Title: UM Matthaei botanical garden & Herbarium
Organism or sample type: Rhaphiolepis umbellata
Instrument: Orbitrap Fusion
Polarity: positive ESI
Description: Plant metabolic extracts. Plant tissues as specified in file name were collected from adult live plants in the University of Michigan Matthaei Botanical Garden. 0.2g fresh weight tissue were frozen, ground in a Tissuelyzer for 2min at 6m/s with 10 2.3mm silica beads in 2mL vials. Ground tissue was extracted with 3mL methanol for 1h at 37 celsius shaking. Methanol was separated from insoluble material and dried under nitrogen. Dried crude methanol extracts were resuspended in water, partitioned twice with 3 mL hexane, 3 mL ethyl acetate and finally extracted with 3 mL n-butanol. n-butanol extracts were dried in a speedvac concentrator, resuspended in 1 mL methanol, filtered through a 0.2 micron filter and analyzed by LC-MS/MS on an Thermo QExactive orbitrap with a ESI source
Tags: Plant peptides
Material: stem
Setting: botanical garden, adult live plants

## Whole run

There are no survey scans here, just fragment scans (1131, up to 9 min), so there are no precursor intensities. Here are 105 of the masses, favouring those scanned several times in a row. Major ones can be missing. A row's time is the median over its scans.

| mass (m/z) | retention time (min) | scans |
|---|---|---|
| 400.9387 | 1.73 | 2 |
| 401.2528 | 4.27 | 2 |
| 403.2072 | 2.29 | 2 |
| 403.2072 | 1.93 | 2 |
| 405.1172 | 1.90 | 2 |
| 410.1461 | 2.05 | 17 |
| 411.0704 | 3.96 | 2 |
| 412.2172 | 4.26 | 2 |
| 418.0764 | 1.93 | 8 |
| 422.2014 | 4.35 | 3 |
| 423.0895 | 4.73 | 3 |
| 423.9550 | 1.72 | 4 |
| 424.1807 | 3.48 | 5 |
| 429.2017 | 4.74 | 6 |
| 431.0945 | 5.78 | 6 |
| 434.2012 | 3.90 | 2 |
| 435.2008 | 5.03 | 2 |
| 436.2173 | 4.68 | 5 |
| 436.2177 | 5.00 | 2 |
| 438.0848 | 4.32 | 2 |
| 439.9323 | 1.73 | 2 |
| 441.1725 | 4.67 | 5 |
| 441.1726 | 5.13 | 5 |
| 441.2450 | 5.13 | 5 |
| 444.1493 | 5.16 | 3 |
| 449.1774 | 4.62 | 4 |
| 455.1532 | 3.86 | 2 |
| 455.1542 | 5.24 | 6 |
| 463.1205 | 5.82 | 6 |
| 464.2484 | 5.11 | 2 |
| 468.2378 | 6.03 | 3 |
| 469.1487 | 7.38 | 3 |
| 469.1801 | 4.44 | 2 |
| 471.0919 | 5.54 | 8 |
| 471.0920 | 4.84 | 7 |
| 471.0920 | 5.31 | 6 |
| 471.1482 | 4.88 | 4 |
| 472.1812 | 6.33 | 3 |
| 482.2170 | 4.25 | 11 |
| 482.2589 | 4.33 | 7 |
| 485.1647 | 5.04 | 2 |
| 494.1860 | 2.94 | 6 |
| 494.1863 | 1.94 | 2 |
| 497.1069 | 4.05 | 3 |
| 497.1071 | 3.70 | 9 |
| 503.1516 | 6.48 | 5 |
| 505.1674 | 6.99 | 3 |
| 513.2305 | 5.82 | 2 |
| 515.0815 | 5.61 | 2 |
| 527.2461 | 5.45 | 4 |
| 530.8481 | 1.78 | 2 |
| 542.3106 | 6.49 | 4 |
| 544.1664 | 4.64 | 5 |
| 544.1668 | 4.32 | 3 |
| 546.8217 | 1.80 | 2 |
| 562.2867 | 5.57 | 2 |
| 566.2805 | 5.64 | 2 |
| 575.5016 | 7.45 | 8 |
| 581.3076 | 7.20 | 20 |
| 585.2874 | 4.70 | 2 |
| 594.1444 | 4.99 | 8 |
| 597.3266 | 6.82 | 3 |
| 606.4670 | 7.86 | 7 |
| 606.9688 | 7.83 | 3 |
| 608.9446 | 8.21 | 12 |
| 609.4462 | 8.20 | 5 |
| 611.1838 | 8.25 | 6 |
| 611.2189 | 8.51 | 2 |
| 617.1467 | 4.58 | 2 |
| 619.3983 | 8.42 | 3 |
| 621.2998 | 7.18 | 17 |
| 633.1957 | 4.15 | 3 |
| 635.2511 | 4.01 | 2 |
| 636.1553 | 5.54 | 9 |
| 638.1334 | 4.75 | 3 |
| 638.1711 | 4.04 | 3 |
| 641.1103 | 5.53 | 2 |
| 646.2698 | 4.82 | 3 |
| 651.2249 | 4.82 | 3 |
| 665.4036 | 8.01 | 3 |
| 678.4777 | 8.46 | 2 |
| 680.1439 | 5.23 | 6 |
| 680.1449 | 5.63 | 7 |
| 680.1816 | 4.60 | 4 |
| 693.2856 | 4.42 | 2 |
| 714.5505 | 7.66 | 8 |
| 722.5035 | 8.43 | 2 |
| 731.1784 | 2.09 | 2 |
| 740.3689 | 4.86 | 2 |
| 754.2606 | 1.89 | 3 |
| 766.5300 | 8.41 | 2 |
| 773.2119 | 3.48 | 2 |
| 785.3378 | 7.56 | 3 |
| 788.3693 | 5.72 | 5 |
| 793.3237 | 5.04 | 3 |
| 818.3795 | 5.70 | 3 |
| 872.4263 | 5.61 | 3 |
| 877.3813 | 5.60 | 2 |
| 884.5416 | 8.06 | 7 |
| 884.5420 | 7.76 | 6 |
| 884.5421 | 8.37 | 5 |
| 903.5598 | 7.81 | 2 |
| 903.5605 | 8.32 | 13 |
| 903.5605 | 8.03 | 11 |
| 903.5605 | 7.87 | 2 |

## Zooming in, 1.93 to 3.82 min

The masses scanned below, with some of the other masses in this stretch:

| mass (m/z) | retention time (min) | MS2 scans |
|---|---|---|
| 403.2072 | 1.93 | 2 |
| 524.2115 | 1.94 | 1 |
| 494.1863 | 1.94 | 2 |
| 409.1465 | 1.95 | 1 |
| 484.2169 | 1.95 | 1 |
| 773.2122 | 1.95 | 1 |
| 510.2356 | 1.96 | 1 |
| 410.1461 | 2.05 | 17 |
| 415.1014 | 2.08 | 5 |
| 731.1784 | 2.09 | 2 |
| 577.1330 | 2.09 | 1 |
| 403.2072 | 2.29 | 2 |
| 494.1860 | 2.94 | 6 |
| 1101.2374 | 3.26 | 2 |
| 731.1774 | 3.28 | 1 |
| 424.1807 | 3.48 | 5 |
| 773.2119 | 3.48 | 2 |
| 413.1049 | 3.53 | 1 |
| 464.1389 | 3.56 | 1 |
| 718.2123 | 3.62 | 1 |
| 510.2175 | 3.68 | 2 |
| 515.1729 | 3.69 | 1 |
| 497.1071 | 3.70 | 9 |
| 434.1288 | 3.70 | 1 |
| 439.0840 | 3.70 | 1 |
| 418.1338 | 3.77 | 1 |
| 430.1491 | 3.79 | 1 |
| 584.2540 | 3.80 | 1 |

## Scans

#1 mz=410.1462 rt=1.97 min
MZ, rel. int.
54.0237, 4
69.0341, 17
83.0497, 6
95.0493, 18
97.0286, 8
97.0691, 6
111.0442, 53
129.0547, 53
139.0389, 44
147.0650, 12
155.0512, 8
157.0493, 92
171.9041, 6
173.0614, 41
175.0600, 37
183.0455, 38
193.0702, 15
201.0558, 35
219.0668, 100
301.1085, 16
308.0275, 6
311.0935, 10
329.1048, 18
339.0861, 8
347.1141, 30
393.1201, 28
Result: Neutral losses: NH3 to 393.1201. Low-mass fragments fit 157.0493 C7H9O4+, 147.0650 C6H11O4+, 139.0389 C7H7O3+, 129.0547 C6H9O3+, 111.0442 C6H7O2+, 97.0286 C5H5O2+, 95.0493 C6H7O+. No confident formula. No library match.

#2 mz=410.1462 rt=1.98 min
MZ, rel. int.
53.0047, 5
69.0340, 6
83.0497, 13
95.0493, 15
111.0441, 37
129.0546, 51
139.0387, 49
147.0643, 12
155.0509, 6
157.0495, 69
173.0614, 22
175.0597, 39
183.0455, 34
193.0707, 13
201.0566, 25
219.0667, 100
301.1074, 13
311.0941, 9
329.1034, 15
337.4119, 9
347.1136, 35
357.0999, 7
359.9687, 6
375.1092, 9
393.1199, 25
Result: Neutral losses: NH3 to 393.1199. Low-mass fragments fit 157.0495 C7H9O4+, 139.0387 C7H7O3+, 129.0546 C6H9O3+, 111.0441 C6H7O2+, 95.0493 C6H7O+. No confident formula. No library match.

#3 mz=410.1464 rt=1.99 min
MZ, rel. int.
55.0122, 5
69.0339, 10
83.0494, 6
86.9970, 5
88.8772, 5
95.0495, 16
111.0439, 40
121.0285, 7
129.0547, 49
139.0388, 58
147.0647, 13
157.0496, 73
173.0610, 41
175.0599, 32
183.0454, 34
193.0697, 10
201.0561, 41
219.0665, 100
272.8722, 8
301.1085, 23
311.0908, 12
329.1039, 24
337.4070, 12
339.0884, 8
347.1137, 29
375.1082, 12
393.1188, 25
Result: Neutral losses: NH3 to 393.1188, H2O + NH3 to 375.1082. Low-mass fragments fit 157.0496 C7H9O4+, 147.0647 C6H11O4+, 139.0388 C7H7O3+, 129.0547 C6H9O3+, 111.0439 C6H7O2+, 95.0495 C6H7O+, 83.0494 C5H7O+. No confident formula. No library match.

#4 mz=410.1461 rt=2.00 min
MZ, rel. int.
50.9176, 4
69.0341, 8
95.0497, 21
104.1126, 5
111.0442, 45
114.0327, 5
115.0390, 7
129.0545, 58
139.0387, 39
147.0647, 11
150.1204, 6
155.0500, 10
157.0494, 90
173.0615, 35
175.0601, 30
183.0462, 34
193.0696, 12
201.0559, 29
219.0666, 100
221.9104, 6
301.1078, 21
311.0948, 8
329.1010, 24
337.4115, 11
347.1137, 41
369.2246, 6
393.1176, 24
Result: Low-mass fragments fit 157.0494 C7H9O4+, 147.0647 C6H11O4+, 139.0387 C7H7O3+, 129.0545 C6H9O3+, 115.0390 C5H7O3+, 111.0442 C6H7O2+. No confident formula. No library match.

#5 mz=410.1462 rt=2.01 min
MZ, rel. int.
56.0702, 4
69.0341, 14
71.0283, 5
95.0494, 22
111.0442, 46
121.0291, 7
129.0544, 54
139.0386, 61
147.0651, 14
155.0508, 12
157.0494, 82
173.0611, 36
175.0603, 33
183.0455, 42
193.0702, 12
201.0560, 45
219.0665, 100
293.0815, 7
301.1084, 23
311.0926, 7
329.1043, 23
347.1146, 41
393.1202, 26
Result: Neutral losses: NH3 to 393.1202. Low-mass fragments fit 157.0494 C7H9O4+, 147.0651 C6H11O4+, 139.0386 C7H7O3+, 129.0544 C6H9O3+, 111.0442 C6H7O2+, 95.0494 C6H7O+. No confident formula. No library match.

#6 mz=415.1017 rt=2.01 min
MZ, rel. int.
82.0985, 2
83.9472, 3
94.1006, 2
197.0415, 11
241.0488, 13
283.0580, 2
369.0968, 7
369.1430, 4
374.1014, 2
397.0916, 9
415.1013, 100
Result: Best ion formula, uncertain: C21H19O9+. May be an in-source fragment. Confidence 0.84.
Peaks: m/z 415.1013 C21H19O9+ precursor | m/z 397.0916 C21H17O8+ | m/z 369.0968 C20H17O7+ | m/z 241.0488 C14H9O4+

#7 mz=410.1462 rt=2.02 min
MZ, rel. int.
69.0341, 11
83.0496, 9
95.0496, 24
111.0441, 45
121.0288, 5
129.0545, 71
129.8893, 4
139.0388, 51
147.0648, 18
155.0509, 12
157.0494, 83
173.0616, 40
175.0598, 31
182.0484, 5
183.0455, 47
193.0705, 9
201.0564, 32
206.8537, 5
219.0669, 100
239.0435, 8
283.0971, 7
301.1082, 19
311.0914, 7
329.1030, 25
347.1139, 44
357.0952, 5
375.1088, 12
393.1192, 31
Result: Neutral losses: NH3 to 393.1192, H2O + NH3 to 375.1088. Low-mass fragments fit 157.0494 C7H9O4+, 147.0648 C6H11O4+, 139.0388 C7H7O3+, 129.0545 C6H9O3+, 111.0441 C6H7O2+. No confident formula. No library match.

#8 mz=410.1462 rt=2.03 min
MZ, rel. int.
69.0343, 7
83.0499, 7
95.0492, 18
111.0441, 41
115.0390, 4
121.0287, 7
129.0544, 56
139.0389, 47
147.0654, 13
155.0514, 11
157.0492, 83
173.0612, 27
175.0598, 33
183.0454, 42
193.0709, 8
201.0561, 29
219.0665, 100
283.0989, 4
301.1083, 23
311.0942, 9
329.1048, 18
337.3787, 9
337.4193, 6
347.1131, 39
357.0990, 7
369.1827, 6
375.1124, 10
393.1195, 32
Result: Neutral losses: NH3 to 393.1195. Low-mass fragments fit 157.0492 C7H9O4+, 147.0654 C6H11O4+, 139.0389 C7H7O3+, 129.0544 C6H9O3+, 111.0441 C6H7O2+, 95.0492 C6H7O+. No confident formula. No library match.

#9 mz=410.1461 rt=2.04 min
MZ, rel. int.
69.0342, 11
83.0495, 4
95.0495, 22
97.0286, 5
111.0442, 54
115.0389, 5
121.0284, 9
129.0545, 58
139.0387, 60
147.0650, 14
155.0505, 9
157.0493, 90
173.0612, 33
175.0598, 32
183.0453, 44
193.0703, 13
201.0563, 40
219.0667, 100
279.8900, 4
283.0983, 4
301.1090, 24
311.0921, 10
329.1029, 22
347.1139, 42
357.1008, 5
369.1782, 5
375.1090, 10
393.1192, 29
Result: Neutral losses: NH3 to 393.1192. Low-mass fragments fit 157.0493 C7H9O4+, 147.0650 C6H11O4+, 139.0387 C7H7O3+, 129.0545 C6H9O3+, 115.0389 C5H7O3+, 111.0442 C6H7O2+, 95.0495 C6H7O+. No confident formula. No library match.

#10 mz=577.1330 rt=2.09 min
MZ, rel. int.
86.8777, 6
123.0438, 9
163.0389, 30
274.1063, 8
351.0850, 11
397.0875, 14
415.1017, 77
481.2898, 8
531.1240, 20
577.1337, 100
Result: Best ion formula, uncertain: C30H25O12+. Confidence 0.71.
Peaks: m/z 577.1337 C30H25O12+ precursor | m/z 415.1017 C21H19O9+ | m/z 351.0850 C20H15O6+ | m/z 163.0389 C9H7O3+ | m/z 123.0438 C7H7O2+

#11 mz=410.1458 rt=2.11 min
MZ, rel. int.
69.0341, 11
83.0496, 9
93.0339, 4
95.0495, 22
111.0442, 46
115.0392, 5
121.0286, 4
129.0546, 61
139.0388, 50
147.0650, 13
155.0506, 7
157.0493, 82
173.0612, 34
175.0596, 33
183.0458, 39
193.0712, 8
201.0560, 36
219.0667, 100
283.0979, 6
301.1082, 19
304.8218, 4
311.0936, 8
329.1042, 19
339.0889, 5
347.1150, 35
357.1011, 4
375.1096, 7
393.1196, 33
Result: Neutral losses: NH3 to 393.1196. Low-mass fragments fit 157.0493 C7H9O4+, 147.0650 C6H11O4+, 139.0388 C7H7O3+, 129.0546 C6H9O3+, 111.0442 C6H7O2+. No confident formula. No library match.

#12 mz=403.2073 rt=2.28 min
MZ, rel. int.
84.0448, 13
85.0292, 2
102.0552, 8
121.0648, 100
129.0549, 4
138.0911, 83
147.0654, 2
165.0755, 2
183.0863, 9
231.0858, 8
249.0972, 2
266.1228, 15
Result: Tentative formulas, best first: C18H31N2O8+, score 0.75. Under C18H31N2O8+: assigned product ions: 266.1228 C10H20NO7+, 231.0858 C10H15O6+, 183.0863 C6H15O6+, 138.0911 C8H12NO+, 121.0648 C8H9O+, 102.0552 C4H8NO2+, 84.0448 C4H6NO+. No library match.

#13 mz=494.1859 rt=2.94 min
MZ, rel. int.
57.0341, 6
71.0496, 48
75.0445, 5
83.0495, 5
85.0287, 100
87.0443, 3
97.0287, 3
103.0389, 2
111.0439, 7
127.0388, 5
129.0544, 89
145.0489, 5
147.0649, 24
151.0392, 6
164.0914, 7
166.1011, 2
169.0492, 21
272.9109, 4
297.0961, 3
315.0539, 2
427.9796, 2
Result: Tentatively COc1cc(C(=O)O)ccc1OC1OC(CO)C(O)C(O)C1OC1OC(C)C(O)C(O)C1O or a related isomer (C20H28O13, [M+NH4]+). Confidence 0.52. Class: Tannins.
Peaks: m/z 169.0492 C8H9O4+ | m/z 164.0914 C6H14NO4+ | m/z 151.0392 C8H7O3+ | m/z 147.0649 C6H11O4+ | m/z 145.0489 C6H9O4+ | m/z 129.0544 C6H9O3+ | m/z 127.0388 C6H7O3+ | m/z 111.0439 C6H7O2+ | m/z 85.0287 C4H5O2+ | m/z 83.0495 C5H7O+ | m/z 75.0445 C3H7O2+ | m/z 71.0496 C4H7O+ | m/z 57.0341 C3H5O+

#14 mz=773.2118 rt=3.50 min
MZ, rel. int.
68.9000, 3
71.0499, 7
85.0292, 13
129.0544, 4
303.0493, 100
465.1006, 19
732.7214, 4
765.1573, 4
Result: Likely formula C33H40O21 ([M+H]+, ion C33H41O21+). Confidence 1.00. Class: Flavonoids.
Ranked candidates for C33H40O21 [M+H]+: 0.08 CC1OC(OC2C(Oc3c(-c4ccc(O)c(O)c4)oc4cc(OC5OC(CO)C(O)C(O)C5O)cc(O)c4c3=O)OC(CO)C(O)C2O)C(O)C(O)C1O | 0.04 CC1OC(OCC2OC(Oc3c(-c4ccc(O)cc4)oc4cc(O)c(OC5OC(CO)C(O)C(O)C5O)c(O)c4c3=O)C(O)C(O)C2O)C(O)C(O)C1O | 0.03 CC1OC(OCC2OC(Oc3cc(O)c4c(=O)c(OC5OC(CO)C(O)C(O)C5O)c(-c5ccc(O)c(O)c5)oc4c3)C(O)C(O)C2O)C(O)C(O)C1O | 0.85 not listed
Peaks: m/z 303.0493 C15H11O7+ | m/z 129.0544 C6H9O3+ | m/z 85.0292 C4H5O2+ | m/z 71.0499 C4H7O+

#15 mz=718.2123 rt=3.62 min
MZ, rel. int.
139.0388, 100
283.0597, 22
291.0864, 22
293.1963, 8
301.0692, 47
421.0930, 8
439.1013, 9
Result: Low-mass fragments fit 139.0388 C7H7O3+. Tentative formulas, best first: C29H40N3O16S+, score 0.15. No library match.

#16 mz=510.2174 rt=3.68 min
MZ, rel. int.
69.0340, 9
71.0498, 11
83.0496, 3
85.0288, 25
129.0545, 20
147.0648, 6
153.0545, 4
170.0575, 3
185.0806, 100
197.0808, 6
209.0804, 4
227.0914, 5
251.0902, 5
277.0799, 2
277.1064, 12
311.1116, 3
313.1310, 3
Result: Tentatively COc1cc(OC2OC(CO)C(O)C(O)C2OC2OC(C)C(O)C(O)C2O)cc(OC)c1OC or a related isomer (C21H32O13, [M+NH4]+). Confidence 0.52.
Peaks: m/z 277.1064 C15H17O5+ | m/z 251.0902 C13H15O5+ | m/z 227.0914 C11H15O5+ | m/z 197.0808 C10H13O4+ | m/z 185.0806 C9H13O4+ | m/z 147.0648 C6H11O4+ | m/z 129.0545 C6H9O3+ | m/z 85.0288 C4H5O2+ | m/z 71.0498 C4H7O+ | m/z 69.0340 C4H5O+

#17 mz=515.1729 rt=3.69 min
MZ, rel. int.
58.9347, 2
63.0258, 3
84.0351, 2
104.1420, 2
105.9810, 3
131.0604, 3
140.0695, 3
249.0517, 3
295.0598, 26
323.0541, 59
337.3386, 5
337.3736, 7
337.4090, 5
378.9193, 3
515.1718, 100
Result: Elutes with scan 16, and the two masses fit one molecule, C21H32O13, as [M+NH4]+ there and [M+Na]+ here. The ion is then C21H32NaO13+.

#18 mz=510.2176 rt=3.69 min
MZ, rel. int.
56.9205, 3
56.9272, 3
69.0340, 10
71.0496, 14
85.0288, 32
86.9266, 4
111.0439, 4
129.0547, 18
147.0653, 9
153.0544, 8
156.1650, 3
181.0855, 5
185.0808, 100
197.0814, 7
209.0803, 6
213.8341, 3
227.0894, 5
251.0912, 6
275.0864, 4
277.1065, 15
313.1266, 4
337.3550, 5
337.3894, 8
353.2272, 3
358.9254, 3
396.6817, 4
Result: Tentatively COc1cc(OC2OC(CO)C(O)C(O)C2OC2OC(C)C(O)C(O)C2O)cc(OC)c1OC or a related isomer (C21H32O13, [M+NH4]+). Confidence 0.52.
Peaks: m/z 277.1065 C15H17O5+ | m/z 251.0912 C13H15O5+ | m/z 209.0803 C11H13O4+ | m/z 197.0814 C10H13O4+ | m/z 185.0808 C9H13O4+ | m/z 181.0855 C10H13O3+ | m/z 153.0544 C8H9O3+ | m/z 147.0653 C6H11O4+ | m/z 129.0547 C6H9O3+ | m/z 111.0439 C6H7O2+ | m/z 85.0288 C4H5O2+ | m/z 71.0496 C4H7O+ | m/z 69.0340 C4H5O+

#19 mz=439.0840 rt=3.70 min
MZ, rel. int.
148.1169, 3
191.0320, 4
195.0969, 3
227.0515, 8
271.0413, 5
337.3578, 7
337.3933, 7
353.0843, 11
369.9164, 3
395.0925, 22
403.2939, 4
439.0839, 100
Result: Likely formula C17H20O12 ([M+Na]+, ion C17H20NaO12+).

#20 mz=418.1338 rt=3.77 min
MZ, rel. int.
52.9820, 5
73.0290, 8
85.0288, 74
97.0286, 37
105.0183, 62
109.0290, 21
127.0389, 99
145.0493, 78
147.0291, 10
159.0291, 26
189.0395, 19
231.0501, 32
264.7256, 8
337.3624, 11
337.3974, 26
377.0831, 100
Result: Likely formula C17H20O11 ([M+NH4]+, ion C17H24NO11+). Confidence 0.75.
Peaks: m/z 231.0501 C9H11O7+ | m/z 189.0395 C7H9O6+ | m/z 159.0291 C6H7O5+ | m/z 147.0291 C5H7O5+ | m/z 145.0493 C6H9O4+ | m/z 127.0389 C6H7O3+ | m/z 109.0290 C6H5O2+ | m/z 105.0183 C3H5O4+ | m/z 97.0286 C5H5O2+ | m/z 85.0288 C4H5O2+ | m/z 73.0290 C3H5O2+

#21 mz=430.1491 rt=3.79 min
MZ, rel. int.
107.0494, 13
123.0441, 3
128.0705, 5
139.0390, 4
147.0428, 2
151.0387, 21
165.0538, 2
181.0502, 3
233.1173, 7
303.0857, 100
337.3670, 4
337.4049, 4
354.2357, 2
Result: Low-mass fragments fit 128.0705 C6H10NO2+, 107.0494 C7H7O+. No confident formula. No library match.

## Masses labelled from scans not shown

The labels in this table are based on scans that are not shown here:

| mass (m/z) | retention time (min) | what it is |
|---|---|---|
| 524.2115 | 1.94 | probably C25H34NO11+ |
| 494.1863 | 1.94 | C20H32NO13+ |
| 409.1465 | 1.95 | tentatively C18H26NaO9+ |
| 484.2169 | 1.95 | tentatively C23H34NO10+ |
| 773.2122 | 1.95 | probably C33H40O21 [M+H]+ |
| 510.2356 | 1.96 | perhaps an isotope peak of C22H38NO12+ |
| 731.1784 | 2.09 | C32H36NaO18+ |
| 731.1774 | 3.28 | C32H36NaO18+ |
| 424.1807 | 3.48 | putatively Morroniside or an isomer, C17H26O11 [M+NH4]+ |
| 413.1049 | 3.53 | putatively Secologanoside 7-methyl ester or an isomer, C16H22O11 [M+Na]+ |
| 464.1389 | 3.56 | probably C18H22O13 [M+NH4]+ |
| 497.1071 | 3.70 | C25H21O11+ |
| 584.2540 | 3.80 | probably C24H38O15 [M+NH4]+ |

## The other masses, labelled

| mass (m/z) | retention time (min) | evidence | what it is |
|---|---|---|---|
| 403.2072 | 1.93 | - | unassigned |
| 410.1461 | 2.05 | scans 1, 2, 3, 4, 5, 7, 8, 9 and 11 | unassigned |
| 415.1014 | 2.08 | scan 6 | tentatively C21H19O9+ |
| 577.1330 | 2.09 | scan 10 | tentatively C30H25O12+ |
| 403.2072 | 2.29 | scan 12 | unassigned |
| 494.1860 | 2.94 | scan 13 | tentatively COc1cc(C(=O)O)ccc1OC1OC(CO)C(O)C(O)C1OC1OC(C)C(O)C(O)C1O or an isomer, C20H28O13 [M+NH4]+ |
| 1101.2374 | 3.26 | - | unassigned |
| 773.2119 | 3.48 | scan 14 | probably C33H40O21 [M+H]+ |
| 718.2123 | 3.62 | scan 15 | unassigned |
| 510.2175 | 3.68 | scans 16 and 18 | tentatively COc1cc(OC2OC(CO)C(O)C(O)C2OC2OC(C)C(O)C(O)C2O)cc(OC)c1OC or an isomer, C21H32O13 [M+NH4]+ |
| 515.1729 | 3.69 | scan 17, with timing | probably [M+Na]+ of the molecule that gives 510.2175 (C21H32O13) |
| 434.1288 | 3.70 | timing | probably [M+NH4]+ of the molecule that gives 439.0840 (C17H20O12) |
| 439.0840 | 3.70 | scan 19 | probably C17H20O12 [M+Na]+ |
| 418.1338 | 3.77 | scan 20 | probably C17H20O11 [M+NH4]+ |
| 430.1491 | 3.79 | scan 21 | unassigned |

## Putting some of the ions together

- At 3.68 min, 2 masses probably come from one molecule, tentatively COc1cc(OC2OC(CO)C(O)C(O)C2OC2OC(C)C(O)C(O)C2O)cc(OC)c1OC or an isomer (C21H32O13): 510.2175 [M+NH4]+ and 515.1729 [M+Na]+.
- At 3.70 min, 2 masses probably come from one molecule, C17H20O12: 439.0840 [M+Na]+ and 434.1288 [M+NH4]+.